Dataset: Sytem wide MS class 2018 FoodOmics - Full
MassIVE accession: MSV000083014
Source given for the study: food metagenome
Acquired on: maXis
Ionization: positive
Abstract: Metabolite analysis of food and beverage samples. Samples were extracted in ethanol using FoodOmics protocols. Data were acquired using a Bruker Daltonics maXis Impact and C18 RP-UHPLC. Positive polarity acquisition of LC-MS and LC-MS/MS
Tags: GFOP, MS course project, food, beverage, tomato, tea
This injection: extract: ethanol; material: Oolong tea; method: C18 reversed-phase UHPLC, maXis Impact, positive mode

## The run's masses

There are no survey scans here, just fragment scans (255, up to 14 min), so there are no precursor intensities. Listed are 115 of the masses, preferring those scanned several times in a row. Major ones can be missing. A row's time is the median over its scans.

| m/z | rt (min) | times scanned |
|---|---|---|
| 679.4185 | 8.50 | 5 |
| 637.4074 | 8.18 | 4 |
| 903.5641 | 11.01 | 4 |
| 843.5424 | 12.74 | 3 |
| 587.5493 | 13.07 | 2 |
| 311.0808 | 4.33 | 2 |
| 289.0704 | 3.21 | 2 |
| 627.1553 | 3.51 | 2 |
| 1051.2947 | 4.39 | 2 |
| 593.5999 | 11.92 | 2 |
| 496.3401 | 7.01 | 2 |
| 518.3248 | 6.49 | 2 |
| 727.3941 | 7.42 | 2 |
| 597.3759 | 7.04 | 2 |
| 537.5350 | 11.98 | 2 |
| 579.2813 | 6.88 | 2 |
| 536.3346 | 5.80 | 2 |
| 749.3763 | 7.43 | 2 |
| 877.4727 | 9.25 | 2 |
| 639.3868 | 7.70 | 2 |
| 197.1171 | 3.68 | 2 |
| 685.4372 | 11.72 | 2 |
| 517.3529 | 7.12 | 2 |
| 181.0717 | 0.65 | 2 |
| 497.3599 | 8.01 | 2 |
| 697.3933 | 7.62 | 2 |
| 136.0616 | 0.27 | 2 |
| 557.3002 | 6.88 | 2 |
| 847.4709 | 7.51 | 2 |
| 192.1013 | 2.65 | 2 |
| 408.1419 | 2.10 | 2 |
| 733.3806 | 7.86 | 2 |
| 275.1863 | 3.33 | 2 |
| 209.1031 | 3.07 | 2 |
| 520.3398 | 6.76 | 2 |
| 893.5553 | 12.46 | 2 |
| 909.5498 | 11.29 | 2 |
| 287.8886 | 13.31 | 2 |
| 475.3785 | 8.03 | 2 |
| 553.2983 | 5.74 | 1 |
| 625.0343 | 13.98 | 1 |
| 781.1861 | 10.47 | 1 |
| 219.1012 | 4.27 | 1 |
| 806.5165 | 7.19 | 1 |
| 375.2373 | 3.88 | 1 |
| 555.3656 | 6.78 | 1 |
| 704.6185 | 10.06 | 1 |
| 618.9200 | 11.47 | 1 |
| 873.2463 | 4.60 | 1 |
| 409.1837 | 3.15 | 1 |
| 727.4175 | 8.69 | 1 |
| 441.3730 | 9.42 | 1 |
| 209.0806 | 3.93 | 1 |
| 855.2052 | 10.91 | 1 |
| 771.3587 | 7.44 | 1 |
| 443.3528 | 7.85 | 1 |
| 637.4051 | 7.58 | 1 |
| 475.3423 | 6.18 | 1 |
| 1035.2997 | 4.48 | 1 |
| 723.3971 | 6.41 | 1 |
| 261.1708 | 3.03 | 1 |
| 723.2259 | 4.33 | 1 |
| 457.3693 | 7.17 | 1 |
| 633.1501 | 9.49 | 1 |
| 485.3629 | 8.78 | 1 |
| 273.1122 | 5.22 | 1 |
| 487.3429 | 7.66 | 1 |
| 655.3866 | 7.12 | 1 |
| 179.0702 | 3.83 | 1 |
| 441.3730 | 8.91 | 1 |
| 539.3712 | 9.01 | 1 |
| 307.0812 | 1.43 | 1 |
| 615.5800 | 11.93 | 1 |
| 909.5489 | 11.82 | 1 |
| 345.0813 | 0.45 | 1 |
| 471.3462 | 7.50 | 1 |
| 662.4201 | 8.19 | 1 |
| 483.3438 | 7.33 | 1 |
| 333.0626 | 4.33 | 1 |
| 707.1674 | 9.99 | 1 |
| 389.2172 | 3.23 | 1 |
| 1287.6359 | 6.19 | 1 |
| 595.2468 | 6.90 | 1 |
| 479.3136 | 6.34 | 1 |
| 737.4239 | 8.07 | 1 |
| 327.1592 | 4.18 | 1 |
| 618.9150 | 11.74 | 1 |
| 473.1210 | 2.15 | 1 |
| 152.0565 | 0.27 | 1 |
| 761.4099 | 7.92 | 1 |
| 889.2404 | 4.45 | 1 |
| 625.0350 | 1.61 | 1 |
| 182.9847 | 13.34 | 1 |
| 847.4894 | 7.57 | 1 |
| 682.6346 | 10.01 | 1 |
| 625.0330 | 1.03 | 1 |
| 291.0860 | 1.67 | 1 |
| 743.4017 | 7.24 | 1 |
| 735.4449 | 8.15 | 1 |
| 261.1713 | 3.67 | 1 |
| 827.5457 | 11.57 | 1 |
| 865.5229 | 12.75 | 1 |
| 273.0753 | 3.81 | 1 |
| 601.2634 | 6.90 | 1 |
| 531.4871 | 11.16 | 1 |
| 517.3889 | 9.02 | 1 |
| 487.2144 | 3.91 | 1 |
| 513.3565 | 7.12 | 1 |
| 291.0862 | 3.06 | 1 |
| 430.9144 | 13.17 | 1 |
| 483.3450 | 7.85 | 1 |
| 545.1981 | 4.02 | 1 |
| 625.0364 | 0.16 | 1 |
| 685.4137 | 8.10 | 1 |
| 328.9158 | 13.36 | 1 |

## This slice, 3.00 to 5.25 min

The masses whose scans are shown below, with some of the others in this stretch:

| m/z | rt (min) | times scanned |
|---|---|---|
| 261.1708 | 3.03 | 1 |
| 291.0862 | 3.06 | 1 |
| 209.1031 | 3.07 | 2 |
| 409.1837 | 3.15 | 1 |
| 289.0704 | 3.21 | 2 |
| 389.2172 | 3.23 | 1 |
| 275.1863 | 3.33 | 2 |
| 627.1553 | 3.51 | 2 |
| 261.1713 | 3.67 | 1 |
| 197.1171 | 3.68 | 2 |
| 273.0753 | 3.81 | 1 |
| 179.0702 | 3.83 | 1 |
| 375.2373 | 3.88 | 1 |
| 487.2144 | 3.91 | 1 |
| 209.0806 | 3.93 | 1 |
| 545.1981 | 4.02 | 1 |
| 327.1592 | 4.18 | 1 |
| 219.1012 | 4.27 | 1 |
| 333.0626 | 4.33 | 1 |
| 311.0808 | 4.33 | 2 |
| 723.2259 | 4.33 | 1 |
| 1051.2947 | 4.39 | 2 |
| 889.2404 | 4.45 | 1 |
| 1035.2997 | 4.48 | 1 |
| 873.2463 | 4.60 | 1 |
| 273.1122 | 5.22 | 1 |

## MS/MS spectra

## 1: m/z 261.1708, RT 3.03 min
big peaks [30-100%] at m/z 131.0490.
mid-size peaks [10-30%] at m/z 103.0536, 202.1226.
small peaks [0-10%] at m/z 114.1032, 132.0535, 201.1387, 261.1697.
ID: Ion C14H21N4O+, likely [M+H]+ of C14H20N4O; structure open. Estimated probability 0.99. Likely class: Cinnamic acids and derivatives.
Candidates for C14H20N4O [M+H]+, with the chance of each:
  N-[4-(diaminomethylideneamino)butyl]-3-phenylprop-2-enamide, N=C(N)NCCCCNC(=O)C=Cc1ccccc1 (in silico), p=23%
  not listed, p=77%
Peaks:
  261.1697 precursor
  202.1226 C13H16NO+
  201.1387 C13H17N2+
  131.0490 C9H7O+
  114.1032 C5H12N3+
  103.0536 C8H7+

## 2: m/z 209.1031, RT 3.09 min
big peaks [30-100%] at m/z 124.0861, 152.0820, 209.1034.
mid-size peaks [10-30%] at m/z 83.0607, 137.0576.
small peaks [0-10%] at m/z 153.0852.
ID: [M+H]+ of C9H12N4O2; best candidate, uncertain: 8-methylcaffeine, Cc1nc2c(c(=O)n(C)c(=O)n2C)n1C. Estimated probability 0.65. Likely class: Imidazopyrimidines.
Candidates for C9H12N4O2 [M+H]+, with the chance of each:
  8-methylcaffeine, Cc1nc2c(c(=O)n(C)c(=O)n2C)n1C, p=65%
  not listed, p=35%
Peaks:
  209.1034 precursor
  152.0820 C7H10N3O+
  137.0576 C6H7N3O+•
  124.0861 C6H10N3+
  83.0607 C4H7N2+

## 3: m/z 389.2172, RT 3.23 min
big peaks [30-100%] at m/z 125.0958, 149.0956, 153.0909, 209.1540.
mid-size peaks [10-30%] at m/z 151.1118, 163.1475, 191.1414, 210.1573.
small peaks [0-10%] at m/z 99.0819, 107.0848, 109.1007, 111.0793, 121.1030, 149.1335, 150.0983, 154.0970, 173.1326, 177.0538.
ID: Ion C19H33O8+, likely [M+H]+ of C19H32O8; structure open. Estimated probability 0.99. Likely class: Fatty Acyls.
Peaks:
  209.1540 C13H21O2+
  177.0538 C10H9O3+
  173.1326 C13H17+
  163.1475 C12H19+
  153.0909 C9H13O2+
  151.1118 C10H15O+
  149.0956 C10H13O+
  125.0958 C8H13O+
  109.1007 C8H13+
  107.0848 C8H11+

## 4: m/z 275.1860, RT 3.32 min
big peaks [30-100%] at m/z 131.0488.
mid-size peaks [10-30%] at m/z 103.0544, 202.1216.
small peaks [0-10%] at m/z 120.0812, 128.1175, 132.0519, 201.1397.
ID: Ion C15H23N4O+, likely [M+H]+ of C15H22N4O; structure open. Estimated probability 0.94.
Candidates for C15H22N4O [M+H]+, with the chance of each:
  CNC(=N)NCCCCNC(=O)C=Cc1ccccc1 (in silico), p=22%
  not listed, p=78%
Peaks:
  202.1216 C13H16NO+
  131.0488 C9H7O+
  128.1175 C6H14N3+
  120.0812 C8H10N+
  103.0544 C8H7+

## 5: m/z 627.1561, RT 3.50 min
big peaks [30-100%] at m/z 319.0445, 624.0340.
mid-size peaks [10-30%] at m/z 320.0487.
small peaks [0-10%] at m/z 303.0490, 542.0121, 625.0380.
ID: The ion is C27H31O17+. Estimated probability 1.00. Likely class: Flavonoids.
Peaks:
  319.0445 C15H11O8+
  303.0490 C15H11O7+

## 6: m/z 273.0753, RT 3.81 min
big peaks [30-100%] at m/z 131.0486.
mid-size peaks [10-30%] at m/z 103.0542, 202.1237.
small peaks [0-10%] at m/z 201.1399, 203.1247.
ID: Ion C15H13O5+, likely [M+H]+ of C15H12O5; structure open. Estimated probability 0.94.
Peaks:
  131.0486 C9H7O+
  103.0542 C8H7+

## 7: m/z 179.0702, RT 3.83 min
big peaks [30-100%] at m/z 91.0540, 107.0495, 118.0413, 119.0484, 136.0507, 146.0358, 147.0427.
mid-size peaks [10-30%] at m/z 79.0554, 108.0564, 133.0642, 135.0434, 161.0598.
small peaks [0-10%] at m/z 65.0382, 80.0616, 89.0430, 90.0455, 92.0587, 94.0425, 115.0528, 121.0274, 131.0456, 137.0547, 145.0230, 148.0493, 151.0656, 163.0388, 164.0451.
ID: Ion C10H11O3+, likely [M+H]+ of C10H10O3; structure open. Estimated probability 0.94.
Candidates for C10H10O3 [M+H]+, with the chance of each:
  Coniferyl aldehyde, COc1cc(C=CC=O)ccc1O, p=15%
  3-(3-hydroxy-4-methoxyphenyl)prop-2-enal, COc1ccc(C=CC=O)cc1O, p=14%
  3-(2-hydroxy-3-methoxyphenyl)prop-2-enal, COc1cccc(C=CC=O)c1O, p=5%
  3-(3-hydroxy-2-methoxyphenyl)prop-2-enal, COc1c(O)cccc1C=CC=O, p=4%
  not listed, p=62%
Peaks:
  163.0388 C9H7O3+
  161.0598 C10H9O2+
  146.0358 C9H6O2+•
  135.0434 C8H7O2+
  133.0642 C9H9O+
  121.0274 C7H5O2+
  119.0484 C8H7O+
  118.0413 C8H6O+•
  108.0564 C7H8O+•
  107.0495 C7H7O+
  91.0540 C7H7+
  65.0382 C5H5+

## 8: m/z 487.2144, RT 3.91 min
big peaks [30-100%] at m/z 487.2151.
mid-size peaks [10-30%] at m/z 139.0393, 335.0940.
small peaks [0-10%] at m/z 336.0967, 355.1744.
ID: Ion C21H36NaO11+, likely [M+Na]+ of C21H36O11; structure open. Estimated probability 0.97.
Peaks:
  487.2151 precursor
  355.1744 C18H27O7+
  335.0940 C11H20NaO10+
  139.0393 C7H7O3+

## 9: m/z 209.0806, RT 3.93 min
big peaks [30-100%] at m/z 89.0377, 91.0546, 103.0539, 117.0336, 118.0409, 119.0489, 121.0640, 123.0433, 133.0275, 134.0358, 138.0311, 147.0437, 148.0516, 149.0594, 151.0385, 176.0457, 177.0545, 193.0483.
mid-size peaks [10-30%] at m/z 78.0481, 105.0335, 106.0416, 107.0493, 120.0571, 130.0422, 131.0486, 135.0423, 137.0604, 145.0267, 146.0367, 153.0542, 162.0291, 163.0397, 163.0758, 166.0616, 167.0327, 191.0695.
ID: The ion is C11H13O4+. Estimated probability 1.00.
Candidates for C11H12O4 [M+H]+, with the chance of each:
  Sinapaldehyde, COc1cc(C=CC=O)cc(OC)c1O, p=15%
  not listed, p=85%
Peaks:
  193.0483 C10H9O4+
  191.0695 C11H11O3+
  177.0545 C10H9O3+
  176.0457 C10H8O3+•
  167.0327 C8H7O4+
  166.0616 C9H10O3+•
  163.0758 C10H11O2+
  163.0397 C9H7O3+
  153.0542 C8H9O3+
  151.0385 C8H7O3+
  149.0594 C9H9O2+
  148.0516 C9H8O2+•
  147.0437 C9H7O2+
  146.0367 C9H6O2+•
  138.0311 C7H6O3+•
  137.0604 C8H9O2+
  134.0358 C8H6O2+•
  133.0275 C8H5O2+
  131.0486 C9H7O+
  123.0433 C7H7O2+
  121.0640 C8H9O+
  120.0571 C8H8O+•
  119.0489 C8H7O+
  118.0409 C8H6O+•
  117.0336 C8H5O+
  107.0493 C7H7O+
  106.0416 C7H6O+•
  105.0335 C7H5O+
  103.0539 C8H7+
  91.0546 C7H7+
  89.0377 C7H5+

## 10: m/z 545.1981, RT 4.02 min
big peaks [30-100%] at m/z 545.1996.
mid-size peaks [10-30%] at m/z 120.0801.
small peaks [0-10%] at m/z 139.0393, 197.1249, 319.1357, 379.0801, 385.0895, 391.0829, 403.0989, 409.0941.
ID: By mass alone: 139.0393 C7H7O3+, 120.0801 C8H10N+. Often a marker: 120.0801 (phenylalanine immonium); isomers are possible.

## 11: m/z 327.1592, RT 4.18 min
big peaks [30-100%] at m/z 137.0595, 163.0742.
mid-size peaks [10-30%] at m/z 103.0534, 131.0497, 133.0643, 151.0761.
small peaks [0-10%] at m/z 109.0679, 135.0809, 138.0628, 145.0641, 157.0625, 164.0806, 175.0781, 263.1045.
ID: The ion is C20H23O4+. Estimated probability 1.00.
Peaks:
  163.0742 C10H11O2+
  151.0761 C9H11O2+
  145.0641 C10H9O+
  137.0595 C8H9O2+
  135.0809 C9H11O+
  133.0643 C9H9O+
  131.0497 C9H7O+
  103.0534 C8H7+

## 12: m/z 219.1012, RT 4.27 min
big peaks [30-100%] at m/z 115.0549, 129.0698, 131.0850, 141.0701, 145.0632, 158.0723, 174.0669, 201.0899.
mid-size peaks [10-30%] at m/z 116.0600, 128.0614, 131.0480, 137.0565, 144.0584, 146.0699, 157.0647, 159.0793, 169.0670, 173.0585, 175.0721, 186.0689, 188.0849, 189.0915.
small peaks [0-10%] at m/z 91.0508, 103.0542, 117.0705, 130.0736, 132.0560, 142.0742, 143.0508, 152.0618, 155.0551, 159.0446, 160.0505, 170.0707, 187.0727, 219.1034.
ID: The ion is C13H15O3+. Estimated probability 1.00.
Peaks:
  219.1034 precursor
  201.0899 C13H13O2+
  189.0915 C12H13O2+
  174.0669 C11H10O2+•
  173.0585 C11H9O2+
  159.0793 C11H11O+
  159.0446 C10H7O2+
  158.0723 C11H10O+•
  157.0647 C11H9O+
  141.0701 C11H9+
  131.0850 C10H11+
  129.0698 C10H9+
  128.0614 C10H8+•
  117.0705 C9H9+
  115.0549 C9H7+
  103.0542 C8H7+

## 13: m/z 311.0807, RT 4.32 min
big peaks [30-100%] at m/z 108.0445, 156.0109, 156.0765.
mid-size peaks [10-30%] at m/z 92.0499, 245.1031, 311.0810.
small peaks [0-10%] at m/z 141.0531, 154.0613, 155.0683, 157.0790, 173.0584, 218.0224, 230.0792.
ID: The ion is C12H15N4O4S+. Estimated probability 1.00.
Peaks:
  311.0810 precursor
  245.1031 C12H13N4O2+
  218.0224 C6H8N3O4S+
  156.0765 C6H10N3O2+
  156.0109 C6H6NO2S+
  154.0613 C6H8N3O2+
  108.0445 C6H6NO+
  92.0499 C6H6N+

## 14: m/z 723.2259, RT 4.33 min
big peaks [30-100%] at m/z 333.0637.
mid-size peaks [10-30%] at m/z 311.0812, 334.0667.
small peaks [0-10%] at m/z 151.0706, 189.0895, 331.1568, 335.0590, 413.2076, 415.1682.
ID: Tentative composition C34H39N6O8S2+. Estimated probability 0.50.
Peaks:
  151.0706 C4H11N2O4+

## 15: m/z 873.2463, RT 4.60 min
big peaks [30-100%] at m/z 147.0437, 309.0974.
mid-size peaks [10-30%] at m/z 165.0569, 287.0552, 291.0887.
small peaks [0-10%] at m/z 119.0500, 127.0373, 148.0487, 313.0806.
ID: [M+H]+ of C41H44O21. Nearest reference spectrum camellikaempferoside A, CC1OC(OCC2OC(Oc3c(-c4ccc(O)cc4)oc4cc(O)cc(O)c4c3=O)C(OC(=O)C=Cc3ccc(O)cc3)C(OC3OCC(O)C(O)C3O)C2O)C(O)C(O)C1O; the fit is partial, so an isomer is as likely.
Peaks:
  309.0974 C15H17O7+
  287.0552 C15H11O6+
  147.0437 C9H7O2+

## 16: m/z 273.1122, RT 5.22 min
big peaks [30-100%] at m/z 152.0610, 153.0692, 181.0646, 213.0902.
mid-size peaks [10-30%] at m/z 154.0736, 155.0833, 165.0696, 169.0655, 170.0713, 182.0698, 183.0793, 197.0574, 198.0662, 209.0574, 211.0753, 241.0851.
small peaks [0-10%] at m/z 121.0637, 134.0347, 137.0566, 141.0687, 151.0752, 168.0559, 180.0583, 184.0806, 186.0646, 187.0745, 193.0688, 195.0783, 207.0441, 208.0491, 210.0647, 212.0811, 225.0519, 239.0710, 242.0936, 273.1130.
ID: Ranked ion formulas (unconfirmed): C16H17O4+, score 0.64. If right, neutral C16H16O4, [M+H]+. Assuming C16H17O4+: assigned ions: 241.0851 C15H13O3+, 239.0710 C15H11O3+, 213.0902 C14H13O2+, 211.0753 C14H11O2+, 187.0745 C12H11O2+, 183.0793 C13H11O+, 181.0646 C13H9O+, 169.0655 C12H9O+, 165.0696 C13H9+, 153.0692 C12H9+, 151.0752 C9H11O2+, 141.0687 C11H9+, 121.0637 C8H9O+. Precursor loses CH4O to 241.0851, C2H4O2 to 213.0902.

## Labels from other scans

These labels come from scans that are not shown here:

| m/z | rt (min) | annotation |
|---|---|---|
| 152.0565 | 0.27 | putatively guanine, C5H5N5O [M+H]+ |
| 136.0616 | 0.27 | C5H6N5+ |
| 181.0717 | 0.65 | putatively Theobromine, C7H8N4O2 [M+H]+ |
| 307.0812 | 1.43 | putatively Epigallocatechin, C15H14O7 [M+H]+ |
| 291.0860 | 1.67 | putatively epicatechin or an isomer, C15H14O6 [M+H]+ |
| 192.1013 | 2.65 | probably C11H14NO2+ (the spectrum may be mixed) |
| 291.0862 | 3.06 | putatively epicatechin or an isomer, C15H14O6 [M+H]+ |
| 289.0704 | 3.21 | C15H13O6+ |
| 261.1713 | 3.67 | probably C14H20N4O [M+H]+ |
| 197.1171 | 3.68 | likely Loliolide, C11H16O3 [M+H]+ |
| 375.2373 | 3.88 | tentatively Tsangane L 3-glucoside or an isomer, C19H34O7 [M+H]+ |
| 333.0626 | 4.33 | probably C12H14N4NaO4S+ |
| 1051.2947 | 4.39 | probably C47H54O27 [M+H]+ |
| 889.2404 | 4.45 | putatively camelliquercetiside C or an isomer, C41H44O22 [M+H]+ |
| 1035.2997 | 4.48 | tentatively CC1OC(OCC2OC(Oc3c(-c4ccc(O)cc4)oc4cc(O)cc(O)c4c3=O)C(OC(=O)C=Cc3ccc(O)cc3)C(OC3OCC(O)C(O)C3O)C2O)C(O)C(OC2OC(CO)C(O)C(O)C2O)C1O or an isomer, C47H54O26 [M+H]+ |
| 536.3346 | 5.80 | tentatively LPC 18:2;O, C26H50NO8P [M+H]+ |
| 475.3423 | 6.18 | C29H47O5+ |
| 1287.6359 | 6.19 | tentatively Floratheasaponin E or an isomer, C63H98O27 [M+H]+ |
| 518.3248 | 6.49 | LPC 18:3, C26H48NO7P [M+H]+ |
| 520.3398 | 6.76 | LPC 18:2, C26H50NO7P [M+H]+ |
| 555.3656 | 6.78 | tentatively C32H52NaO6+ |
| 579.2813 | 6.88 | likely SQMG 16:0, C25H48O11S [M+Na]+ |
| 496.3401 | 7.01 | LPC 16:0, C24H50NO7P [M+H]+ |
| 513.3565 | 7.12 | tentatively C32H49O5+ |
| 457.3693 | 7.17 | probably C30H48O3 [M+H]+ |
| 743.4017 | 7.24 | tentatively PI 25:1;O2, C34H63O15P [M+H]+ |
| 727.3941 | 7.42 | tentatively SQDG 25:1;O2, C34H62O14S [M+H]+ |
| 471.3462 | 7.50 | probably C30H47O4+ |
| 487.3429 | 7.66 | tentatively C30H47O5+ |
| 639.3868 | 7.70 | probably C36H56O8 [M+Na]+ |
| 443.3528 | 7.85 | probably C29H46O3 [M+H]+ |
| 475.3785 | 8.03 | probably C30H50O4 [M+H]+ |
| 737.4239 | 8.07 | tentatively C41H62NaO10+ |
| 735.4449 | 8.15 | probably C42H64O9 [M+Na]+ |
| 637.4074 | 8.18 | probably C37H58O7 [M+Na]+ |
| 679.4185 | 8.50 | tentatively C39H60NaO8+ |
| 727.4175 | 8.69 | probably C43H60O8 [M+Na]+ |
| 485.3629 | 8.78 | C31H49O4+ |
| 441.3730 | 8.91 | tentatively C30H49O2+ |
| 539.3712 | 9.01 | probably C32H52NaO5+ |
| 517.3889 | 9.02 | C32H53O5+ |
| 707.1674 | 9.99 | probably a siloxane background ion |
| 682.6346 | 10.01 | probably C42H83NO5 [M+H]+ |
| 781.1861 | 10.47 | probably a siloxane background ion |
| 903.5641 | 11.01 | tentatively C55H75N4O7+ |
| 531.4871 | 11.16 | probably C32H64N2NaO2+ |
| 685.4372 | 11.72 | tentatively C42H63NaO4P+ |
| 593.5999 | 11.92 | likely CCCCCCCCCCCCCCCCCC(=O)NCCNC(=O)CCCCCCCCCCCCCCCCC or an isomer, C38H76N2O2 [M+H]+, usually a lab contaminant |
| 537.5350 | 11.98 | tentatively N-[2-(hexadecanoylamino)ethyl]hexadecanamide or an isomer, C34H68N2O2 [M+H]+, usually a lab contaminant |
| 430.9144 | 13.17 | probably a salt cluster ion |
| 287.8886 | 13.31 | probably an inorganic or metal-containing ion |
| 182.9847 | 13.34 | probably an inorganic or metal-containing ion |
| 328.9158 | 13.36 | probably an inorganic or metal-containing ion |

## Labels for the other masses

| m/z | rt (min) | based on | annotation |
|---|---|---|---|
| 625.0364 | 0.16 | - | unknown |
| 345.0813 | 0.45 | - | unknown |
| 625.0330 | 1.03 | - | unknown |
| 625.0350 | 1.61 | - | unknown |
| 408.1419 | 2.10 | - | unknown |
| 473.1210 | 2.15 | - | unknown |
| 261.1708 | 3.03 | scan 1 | probably C14H20N4O [M+H]+ |
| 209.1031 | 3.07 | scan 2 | tentatively 8-methylcaffeine, C9H12N4O2 [M+H]+ |
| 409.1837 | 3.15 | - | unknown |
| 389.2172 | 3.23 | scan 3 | probably C19H32O8 [M+H]+ |
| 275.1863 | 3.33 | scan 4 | probably C15H22N4O [M+H]+ |
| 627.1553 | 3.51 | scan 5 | C27H31O17+ |
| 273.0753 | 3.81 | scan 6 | probably C15H12O5 [M+H]+ |
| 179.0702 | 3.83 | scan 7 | probably C10H10O3 [M+H]+ |
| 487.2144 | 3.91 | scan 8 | probably C21H36O11 [M+Na]+ |
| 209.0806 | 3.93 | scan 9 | C11H13O4+ |
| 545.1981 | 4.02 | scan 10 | unknown |
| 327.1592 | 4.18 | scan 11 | C20H23O4+ |
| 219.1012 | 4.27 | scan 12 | C13H15O3+ |
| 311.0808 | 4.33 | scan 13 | C12H15N4O4S+ |
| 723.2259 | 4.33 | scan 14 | tentatively C34H39N6O8S2+ |
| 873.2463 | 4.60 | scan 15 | tentatively camellikaempferoside A or an isomer, C41H44O21 [M+H]+ |
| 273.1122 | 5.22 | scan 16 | unknown |
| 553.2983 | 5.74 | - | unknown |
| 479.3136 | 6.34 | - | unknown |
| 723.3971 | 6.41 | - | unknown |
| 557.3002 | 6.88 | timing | probably [M+H]+ of the molecule that gives 579.2813 (likely SQMG 16:0) |
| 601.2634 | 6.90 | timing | probably [M+2Na-H]+ of the molecule that gives 579.2813 (likely SQMG 16:0) |
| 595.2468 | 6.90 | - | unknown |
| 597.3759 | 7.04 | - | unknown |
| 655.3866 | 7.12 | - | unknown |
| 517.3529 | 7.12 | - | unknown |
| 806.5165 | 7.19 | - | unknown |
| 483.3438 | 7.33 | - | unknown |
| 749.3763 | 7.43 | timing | probably [M+Na]+ of the molecule that gives 727.3941 (tentatively SQDG 25:1;O2) |
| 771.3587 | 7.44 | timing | probably [M+2Na-H]+ of the molecule that gives 727.3941 (tentatively SQDG 25:1;O2) |
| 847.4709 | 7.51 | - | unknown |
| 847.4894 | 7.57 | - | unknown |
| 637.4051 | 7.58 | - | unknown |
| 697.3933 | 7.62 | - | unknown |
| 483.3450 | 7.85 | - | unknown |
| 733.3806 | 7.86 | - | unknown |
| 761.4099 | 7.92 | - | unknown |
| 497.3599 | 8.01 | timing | probably [M+Na]+ of the molecule that gives 475.3785 (C30H50O4) |
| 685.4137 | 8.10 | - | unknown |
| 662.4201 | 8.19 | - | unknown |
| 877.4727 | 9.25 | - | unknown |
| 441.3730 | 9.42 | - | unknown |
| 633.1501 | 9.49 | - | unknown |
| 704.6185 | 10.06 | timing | probably [M+Na]+ of the molecule that gives 682.6346 (C42H83NO5) |
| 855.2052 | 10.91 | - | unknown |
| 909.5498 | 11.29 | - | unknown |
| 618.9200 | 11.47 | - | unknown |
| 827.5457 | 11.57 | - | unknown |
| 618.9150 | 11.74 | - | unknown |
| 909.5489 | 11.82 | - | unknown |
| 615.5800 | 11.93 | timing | probably [M+Na]+ of the molecule that gives 593.5999 (C38H76N2O2), usually a lab contaminant |
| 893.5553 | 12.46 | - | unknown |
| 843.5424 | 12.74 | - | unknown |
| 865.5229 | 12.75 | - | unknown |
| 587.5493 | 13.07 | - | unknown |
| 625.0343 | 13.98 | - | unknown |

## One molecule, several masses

- At 6.88 min, 3 masses probably come from one molecule, likely SQMG 16:0 (C25H48O11S): 579.2813 [M+Na]+, 557.3002 [M+H]+ and 601.2634 [M+2Na-H]+.
- At 7.42 min, 3 masses probably come from one molecule, tentatively SQDG 25:1;O2 (C34H62O14S): 727.3941 [M+H]+, 749.3763 [M+Na]+ and 771.3587 [M+2Na-H]+.
- At 8.03 min, 2 masses probably come from one molecule, C30H50O4: 475.3785 [M+H]+ and 497.3599 [M+Na]+.
- At 10.01 min, 2 masses probably come from one molecule, C42H83NO5: 682.6346 [M+H]+ and 704.6185 [M+Na]+.
- At 11.92 min, 2 masses probably come from one molecule, likely CCCCCCCCCCCCCCCCCC(=O)NCCNC(=O)CCCCCCCCCCCCCCCCC or an isomer (C38H76N2O2), usually a lab contaminant: 593.5999 [M+H]+ and 615.5800 [M+Na]+.